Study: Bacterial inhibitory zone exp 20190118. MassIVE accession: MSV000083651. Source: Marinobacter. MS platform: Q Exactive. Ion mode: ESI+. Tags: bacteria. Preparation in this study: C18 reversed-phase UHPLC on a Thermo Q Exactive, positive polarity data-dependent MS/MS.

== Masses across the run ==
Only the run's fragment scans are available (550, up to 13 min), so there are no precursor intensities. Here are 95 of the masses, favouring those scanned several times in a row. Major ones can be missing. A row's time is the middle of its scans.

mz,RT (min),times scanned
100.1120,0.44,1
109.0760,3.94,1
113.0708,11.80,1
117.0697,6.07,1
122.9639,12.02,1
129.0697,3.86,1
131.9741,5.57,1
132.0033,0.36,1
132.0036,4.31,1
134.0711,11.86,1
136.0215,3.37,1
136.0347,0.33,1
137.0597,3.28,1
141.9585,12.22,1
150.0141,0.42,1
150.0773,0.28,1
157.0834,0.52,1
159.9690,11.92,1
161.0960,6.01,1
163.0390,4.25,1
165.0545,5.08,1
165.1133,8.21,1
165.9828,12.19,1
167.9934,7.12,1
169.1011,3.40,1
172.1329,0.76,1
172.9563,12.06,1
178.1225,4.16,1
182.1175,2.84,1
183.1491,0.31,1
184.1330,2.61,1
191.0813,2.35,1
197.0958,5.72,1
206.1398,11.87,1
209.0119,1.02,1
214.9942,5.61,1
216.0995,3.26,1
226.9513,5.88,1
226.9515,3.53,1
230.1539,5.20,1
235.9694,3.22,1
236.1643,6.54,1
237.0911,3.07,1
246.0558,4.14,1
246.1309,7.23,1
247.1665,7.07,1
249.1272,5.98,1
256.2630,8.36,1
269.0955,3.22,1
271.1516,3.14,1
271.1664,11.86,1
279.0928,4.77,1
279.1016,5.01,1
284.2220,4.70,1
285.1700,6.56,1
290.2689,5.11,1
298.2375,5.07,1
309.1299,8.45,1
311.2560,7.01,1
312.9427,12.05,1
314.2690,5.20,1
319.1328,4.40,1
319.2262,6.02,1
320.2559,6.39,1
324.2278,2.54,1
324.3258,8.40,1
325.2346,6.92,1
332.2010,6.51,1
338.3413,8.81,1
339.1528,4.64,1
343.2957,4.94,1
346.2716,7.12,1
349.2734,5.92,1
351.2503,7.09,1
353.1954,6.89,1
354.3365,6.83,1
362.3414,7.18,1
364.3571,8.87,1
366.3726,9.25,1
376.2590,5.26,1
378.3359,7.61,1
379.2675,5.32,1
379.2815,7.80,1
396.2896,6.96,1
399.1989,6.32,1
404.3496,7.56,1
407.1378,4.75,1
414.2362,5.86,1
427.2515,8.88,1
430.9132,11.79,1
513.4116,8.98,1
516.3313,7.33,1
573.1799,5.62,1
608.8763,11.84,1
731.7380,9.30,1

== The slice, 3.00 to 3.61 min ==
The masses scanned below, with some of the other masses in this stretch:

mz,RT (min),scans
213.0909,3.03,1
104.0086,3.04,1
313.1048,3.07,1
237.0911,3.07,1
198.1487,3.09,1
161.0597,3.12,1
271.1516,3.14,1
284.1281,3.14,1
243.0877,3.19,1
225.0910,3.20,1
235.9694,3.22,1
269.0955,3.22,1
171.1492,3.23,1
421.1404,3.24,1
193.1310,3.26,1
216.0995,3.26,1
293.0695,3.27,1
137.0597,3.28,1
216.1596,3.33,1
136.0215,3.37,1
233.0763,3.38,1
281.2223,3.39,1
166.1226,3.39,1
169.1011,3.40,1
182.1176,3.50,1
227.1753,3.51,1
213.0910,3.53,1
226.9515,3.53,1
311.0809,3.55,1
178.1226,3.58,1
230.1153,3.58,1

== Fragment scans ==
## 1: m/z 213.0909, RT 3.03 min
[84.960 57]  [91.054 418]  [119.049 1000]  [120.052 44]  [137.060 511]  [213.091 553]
The ion is C14H13O2+. Estimated probability 1.00.
Fragment ions: 213.091 precursor | 137.060 C8H9O2+ loss of C6H4 | 119.049 C8H7O+ loss of C6H6O | 91.054 C7H7+ loss of C7H6O2

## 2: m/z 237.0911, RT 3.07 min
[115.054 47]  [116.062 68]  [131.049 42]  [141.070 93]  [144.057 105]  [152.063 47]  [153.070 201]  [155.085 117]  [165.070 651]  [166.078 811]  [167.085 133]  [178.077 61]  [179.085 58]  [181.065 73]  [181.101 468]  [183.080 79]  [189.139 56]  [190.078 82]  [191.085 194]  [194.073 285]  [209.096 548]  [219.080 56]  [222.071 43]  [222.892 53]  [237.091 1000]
The ion is C16H13O2+. Estimated probability 1.00.
Fragment ions: 237.091 precursor | 219.080 C16H11O+ loss of H2O | 209.096 C15H13O+ loss of CO | 194.073 C14H10O+• | 191.085 C15H11+ loss of CH2O2 | 190.078 C15H10+• | 183.080 C13H11O+ loss of C3H2O | 181.101 C14H13+ loss of C2O2 | 181.065 C13H9O+ loss of C3H4O | 179.085 C14H11+ loss of C2H2O2 | 167.085 C13H11+ loss of C3H2O2 | 166.078 C13H10+• | 165.070 C13H9+ loss of C3H4O2 | 155.085 C12H11+ loss of C4H2O2 | 153.070 C12H9+ loss of C4H4O2 | 144.057 C10H8O+• | 141.070 C11H9+ loss of C5H4O2 | 131.049 C9H7O+ loss of C7H6O | 115.054 C9H7+ loss of C7H6O2

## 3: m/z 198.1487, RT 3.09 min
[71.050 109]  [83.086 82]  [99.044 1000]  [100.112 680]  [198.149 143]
The ion is C11H20NO2+. Estimated probability 1.00.
Fragment ions: 198.149 precursor | 100.112 C6H14N+ loss of C5H6O2 | 99.044 C5H7O2+ loss of C6H13N | 83.086 C6H11+ loss of C5H9NO2 | 71.050 C4H7O+ loss of C7H13NO

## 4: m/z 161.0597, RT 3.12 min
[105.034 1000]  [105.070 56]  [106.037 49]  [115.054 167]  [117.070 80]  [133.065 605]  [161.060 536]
The ion is C10H9O2+. Estimated probability 1.00.
Fragment ions: 161.060 precursor | 133.065 C9H9O+ loss of CO | 117.070 C9H9+ loss of CO2 | 115.054 C9H7+ loss of CH2O2 | 105.070 C8H9+ loss of C2O2 | 105.034 C7H5O+ loss of C3H4O

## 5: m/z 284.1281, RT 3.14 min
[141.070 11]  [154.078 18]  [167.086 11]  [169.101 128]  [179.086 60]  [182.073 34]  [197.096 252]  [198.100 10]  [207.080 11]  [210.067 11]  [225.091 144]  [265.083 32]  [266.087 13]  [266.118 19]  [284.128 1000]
The ion is C17H18NO3+. Estimated probability 1.00.
Fragment ions: 284.128 precursor | 266.118 C17H16NO2+ loss of H2O | 225.091 C15H13O2+ loss of C2H5NO | 207.080 C15H11O+ loss of C2H7NO2 | 197.096 C14H13O+ loss of C3H5NO2 | 182.073 C13H10O+• | 179.086 C14H11+ loss of C3H7NO3 | 169.101 C13H13+ loss of C4H5NO3 | 167.086 C13H11+ loss of C4H7NO3 | 141.070 C11H9+ loss of C6H9NO3

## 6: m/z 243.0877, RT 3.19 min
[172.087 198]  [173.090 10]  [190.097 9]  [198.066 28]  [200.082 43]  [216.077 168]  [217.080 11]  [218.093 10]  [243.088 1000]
Level 2: lumichrome | C12H10N4O2 | [M+H]+ | Cc1cc2nc3nc(O)nc(O)c3nc2cc1C. Compound class: Pteridines and derivatives.
Fragment ions: 243.088 precursor | 216.077 C11H10N3O2+ loss of HCN | 200.082 C11H10N3O+ loss of HNCO | 198.066 C11H8N3O+ loss of CH3NO | 172.087 C10H10N3+ loss of C2HNO2

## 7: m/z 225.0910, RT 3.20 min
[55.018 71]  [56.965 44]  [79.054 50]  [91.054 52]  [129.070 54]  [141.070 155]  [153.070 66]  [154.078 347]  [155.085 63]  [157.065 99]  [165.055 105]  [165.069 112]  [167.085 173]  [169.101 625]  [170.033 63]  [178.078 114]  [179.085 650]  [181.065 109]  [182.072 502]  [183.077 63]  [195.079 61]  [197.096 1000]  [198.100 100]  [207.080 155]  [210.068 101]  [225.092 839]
The ion is C15H13O2+. Estimated probability 1.00.
Fragment ions: 225.092 precursor | 210.068 C14H10O2+• | 207.080 C15H11O+ loss of H2O | 197.096 C14H13O+ loss of CO | 182.072 C13H10O+• | 181.065 C13H9O+ loss of C2H4O | 179.085 C14H11+ loss of CH2O2 | 178.078 C14H10+• | 169.101 C13H13+ loss of C2O2 | 167.085 C13H11+ loss of C2H2O2 | 165.069 C13H9+ loss of C2H4O2 | 157.065 C11H9O+ loss of C4H4O | 155.085 C12H11+ loss of C3H2O2 | 154.078 C12H10+• | 153.070 C12H9+ loss of C3H4O2 | 141.070 C11H9+ loss of C4H4O2 | 129.070 C10H9+ loss of C5H4O2 | 91.054 C7H7+ loss of C8H6O2 | 79.054 C6H7+ loss of C9H6O2 | 55.018 C3H3O+ loss of C12H10O

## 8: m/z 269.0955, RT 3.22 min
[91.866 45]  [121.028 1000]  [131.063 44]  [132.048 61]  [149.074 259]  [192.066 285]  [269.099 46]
Likely formula C12H16N2O3S ([M+H]+, ion C12H17N2O3S+). Estimated probability 0.99.
Fragment ions: 192.066 C10H10NO3+ loss of C2H7NS | 149.074 C5H13N2OS+ loss of C7H4O2 | 132.048 C5H10NOS+ loss of C7H7NO2 | 131.063 C5H11N2S+ loss of C7H6O3 | 121.028 C7H5O2+ loss of C5H12N2OS
Chance of each structure for C12H16N2O3S [M+H]+: O=C(CCNC(=O)c1ccc(O)cc1)NCCS (in silico) 21% | not listed 79%

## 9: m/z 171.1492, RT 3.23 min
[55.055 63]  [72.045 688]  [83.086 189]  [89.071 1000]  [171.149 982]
Likely formula C9H18N2O ([M+H]+, ion C9H19N2O+). Estimated probability 0.91.
Fragment ions: 171.149 precursor | 89.071 C3H9N2O+ loss of C6H10 | 83.086 C6H11+ loss of C3H8N2O | 72.045 C3H6NO+ loss of C6H13N | 55.055 C4H7+ loss of C5H12N2O
Chance of each structure for C9H18N2O [M+H]+: 3-Cyclohexyl-1,1-dimethylurea, CN(C)C(=O)NC1CCCCC1 28% | not listed 72%

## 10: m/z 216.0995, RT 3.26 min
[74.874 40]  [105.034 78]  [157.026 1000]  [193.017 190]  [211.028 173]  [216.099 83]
Likely formula C11H15NO2 ([M+Na]+, ion C11H15NNaO2+). Estimated probability 0.73.
Fragment ions: 216.099 precursor | 157.026 C8H6NaO2+ loss of C3H9N | 105.034 C7H5O+ loss of C4H10NNaO

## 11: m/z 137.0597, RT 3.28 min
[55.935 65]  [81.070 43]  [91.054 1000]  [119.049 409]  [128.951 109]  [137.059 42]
Phenylacetic acid, C8H8O2, [M+H]+, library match (level 2). SMILES c1cccc(CC(=O)O)c1. (Benzene and substituted derivatives).
Fragment ions: 137.059 precursor | 119.049 C8H7O+ loss of H2O | 91.054 C7H7+ benzyl/tropylium | 81.070 C6H9+ loss of C2O2

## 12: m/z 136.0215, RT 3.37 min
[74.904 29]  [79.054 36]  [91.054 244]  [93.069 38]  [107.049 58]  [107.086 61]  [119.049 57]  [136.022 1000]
Ion formula probably C7H6NS+.

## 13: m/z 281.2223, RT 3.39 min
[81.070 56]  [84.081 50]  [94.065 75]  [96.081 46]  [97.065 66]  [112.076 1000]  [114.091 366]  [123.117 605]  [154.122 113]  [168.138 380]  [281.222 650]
The ion is C16H29N2O2+. Estimated probability 0.91.
Fragment ions: 281.222 precursor | 168.138 C10H18NO+ loss of C6H11NO | 154.122 C9H16NO+ loss of C7H13NO | 123.117 C9H15+ loss of C7H14N2O2 | 114.091 C6H12NO+ loss of C10H17NO | 112.076 C6H10NO+ loss of C10H19NO | 97.065 C6H9O+ loss of C10H20N2O | 96.081 C6H10N+ loss of C10H19NO2 | 94.065 C6H8N+ loss of C10H21NO2 | 84.081 C5H10N+ loss of C11H19NO2 | 81.070 C6H9+

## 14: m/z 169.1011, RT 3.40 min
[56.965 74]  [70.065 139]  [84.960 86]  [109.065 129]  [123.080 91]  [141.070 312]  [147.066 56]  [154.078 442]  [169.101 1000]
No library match. No confident formula. Precursor loses C2H4 to 141.070. Small ions: 141.070 C11H9+.

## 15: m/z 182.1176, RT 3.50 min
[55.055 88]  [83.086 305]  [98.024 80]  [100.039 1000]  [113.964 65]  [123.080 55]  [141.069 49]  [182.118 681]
Likely formula C10H15NO2 ([M+H]+, ion C10H16NO2+). Estimated probability 0.90.
Fragment ions: 182.118 precursor | 123.080 C8H11O+ loss of C2H5NO | 100.039 C4H6NO2+ loss of C6H10 | 98.024 C4H4NO2+ loss of C6H12 | 83.086 C6H11+ loss of C4H5NO2 | 55.055 C4H7+ loss of C6H9NO2
Chance of each structure for C10H15NO2 [M+H]+: O=CC=CC(=O)NC1CCCCC1 (in silico) 14% | not listed 86%

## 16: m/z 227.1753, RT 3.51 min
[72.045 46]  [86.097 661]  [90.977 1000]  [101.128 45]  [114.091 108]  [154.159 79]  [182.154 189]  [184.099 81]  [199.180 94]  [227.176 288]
Likely formula C12H22N2O2 ([M+H]+, ion C12H23N2O2+).

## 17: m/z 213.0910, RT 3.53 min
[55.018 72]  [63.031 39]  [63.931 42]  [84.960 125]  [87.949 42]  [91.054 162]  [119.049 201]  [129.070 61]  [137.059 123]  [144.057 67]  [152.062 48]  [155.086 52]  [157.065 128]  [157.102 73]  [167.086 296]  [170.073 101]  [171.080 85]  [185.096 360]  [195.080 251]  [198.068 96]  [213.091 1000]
The ion is C14H13O2+. Estimated probability 1.00.
Fragment ions: 213.091 precursor | 198.068 C13H10O2+• | 195.080 C14H11O+ loss of H2O | 185.096 C13H13O+ loss of CO | 171.080 C12H11O+ loss of C2H2O | 170.073 C12H10O+• | 167.086 C13H11+ loss of CH2O2 | 157.102 C12H13+ loss of C2O2 | 157.065 C11H9O+ loss of C3H4O | 155.086 C12H11+ loss of C2H2O2 | 152.062 C12H8+• | 144.057 C10H8O+• | 137.059 C8H9O2+ loss of C6H4 | 129.070 C10H9+ loss of C4H4O2 | 119.049 C8H7O+ loss of C6H6O | 91.054 C7H7+ loss of C7H6O2 | 55.018 C3H3O+ loss of C11H10O

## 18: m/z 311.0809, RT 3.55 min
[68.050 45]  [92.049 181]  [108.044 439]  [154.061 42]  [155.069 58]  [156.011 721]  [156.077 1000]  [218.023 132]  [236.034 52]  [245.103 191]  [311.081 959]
Sulfadimethoxine, C12H14N4O4S, [M+H]+, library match (level 2). SMILES COc1cc(NS(=O)(=O)c2ccc(N)cc2)nc(OC)n1 The isomer Sulfadoxine (COc1ncnc(NS(=O)(=O)c2ccc(N)cc2)c1OC) fits about as well. Belongs to Benzenoids > Benzene and substituted derivatives.
Fragment ions: 311.081 precursor | 245.103 C12H13N4O2+ loss of H2O2S | 218.023 C6H8N3O4S+ loss of C6H7N | 156.077 C6H10N3O2+ loss of C6H5NO2S | 156.011 C6H6NO2S+ loss of C6H9N3O2 | 154.061 C6H8N3O2+ loss of C6H7NO2S | 108.044 C6H6NO+ | 92.049 C6H6N+

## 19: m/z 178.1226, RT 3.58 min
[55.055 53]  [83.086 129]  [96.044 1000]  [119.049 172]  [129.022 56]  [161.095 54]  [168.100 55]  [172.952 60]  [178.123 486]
Likely formula C11H15NO ([M+H]+, ion C11H16NO+). Estimated probability 0.74.
Fragment ions: 178.123 precursor | 161.095 C11H13O+ loss of NH3 | 119.049 C8H7O+ loss of C3H9N | 96.044 C5H6NO+ loss of C6H10 | 83.086 C6H11+ loss of C5H5NO | 55.055 C4H7+ loss of C7H9NO

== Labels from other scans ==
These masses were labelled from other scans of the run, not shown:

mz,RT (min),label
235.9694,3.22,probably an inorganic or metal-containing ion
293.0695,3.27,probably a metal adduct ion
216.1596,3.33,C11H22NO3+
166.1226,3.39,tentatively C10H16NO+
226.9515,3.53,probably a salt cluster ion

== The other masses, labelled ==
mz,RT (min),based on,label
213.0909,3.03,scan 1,C14H13O2+
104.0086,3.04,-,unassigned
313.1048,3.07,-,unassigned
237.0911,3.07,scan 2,C16H13O2+
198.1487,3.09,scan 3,C11H20NO2+
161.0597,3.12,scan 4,C10H9O2+
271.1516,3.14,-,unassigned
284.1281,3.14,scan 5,C17H18NO3+
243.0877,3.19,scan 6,"putatively lumichrome, C12H10N4O2 [M+H]+"
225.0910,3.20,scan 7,C15H13O2+
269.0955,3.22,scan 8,probably C12H16N2O3S [M+H]+
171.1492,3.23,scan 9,probably C9H18N2O [M+H]+
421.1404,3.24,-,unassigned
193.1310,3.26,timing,probably [M+Na]+ of the molecule that gives 171.1492 (C9H18N2O)
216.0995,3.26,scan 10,probably C11H15NO2 [M+Na]+
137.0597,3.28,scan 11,"putatively Phenylacetic acid, C8H8O2 [M+H]+"
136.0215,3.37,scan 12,tentatively C7H6NS+
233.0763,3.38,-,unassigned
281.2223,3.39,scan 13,C16H29N2O2+
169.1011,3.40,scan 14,unassigned
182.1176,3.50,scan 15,probably C10H15NO2 [M+H]+
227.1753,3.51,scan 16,probably C12H22N2O2 [M+H]+
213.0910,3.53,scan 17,C14H13O2+
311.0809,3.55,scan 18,"putatively Sulfadimethoxine or an isomer, C12H14N4O4S [M+H]+, often an added standard"
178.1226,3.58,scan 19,probably C11H15NO [M+H]+
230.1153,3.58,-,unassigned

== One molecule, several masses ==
- At 3.23 min, 2 masses probably come from one molecule, C9H18N2O: 171.1492 [M+H]+ and 193.1310 [M+Na]+.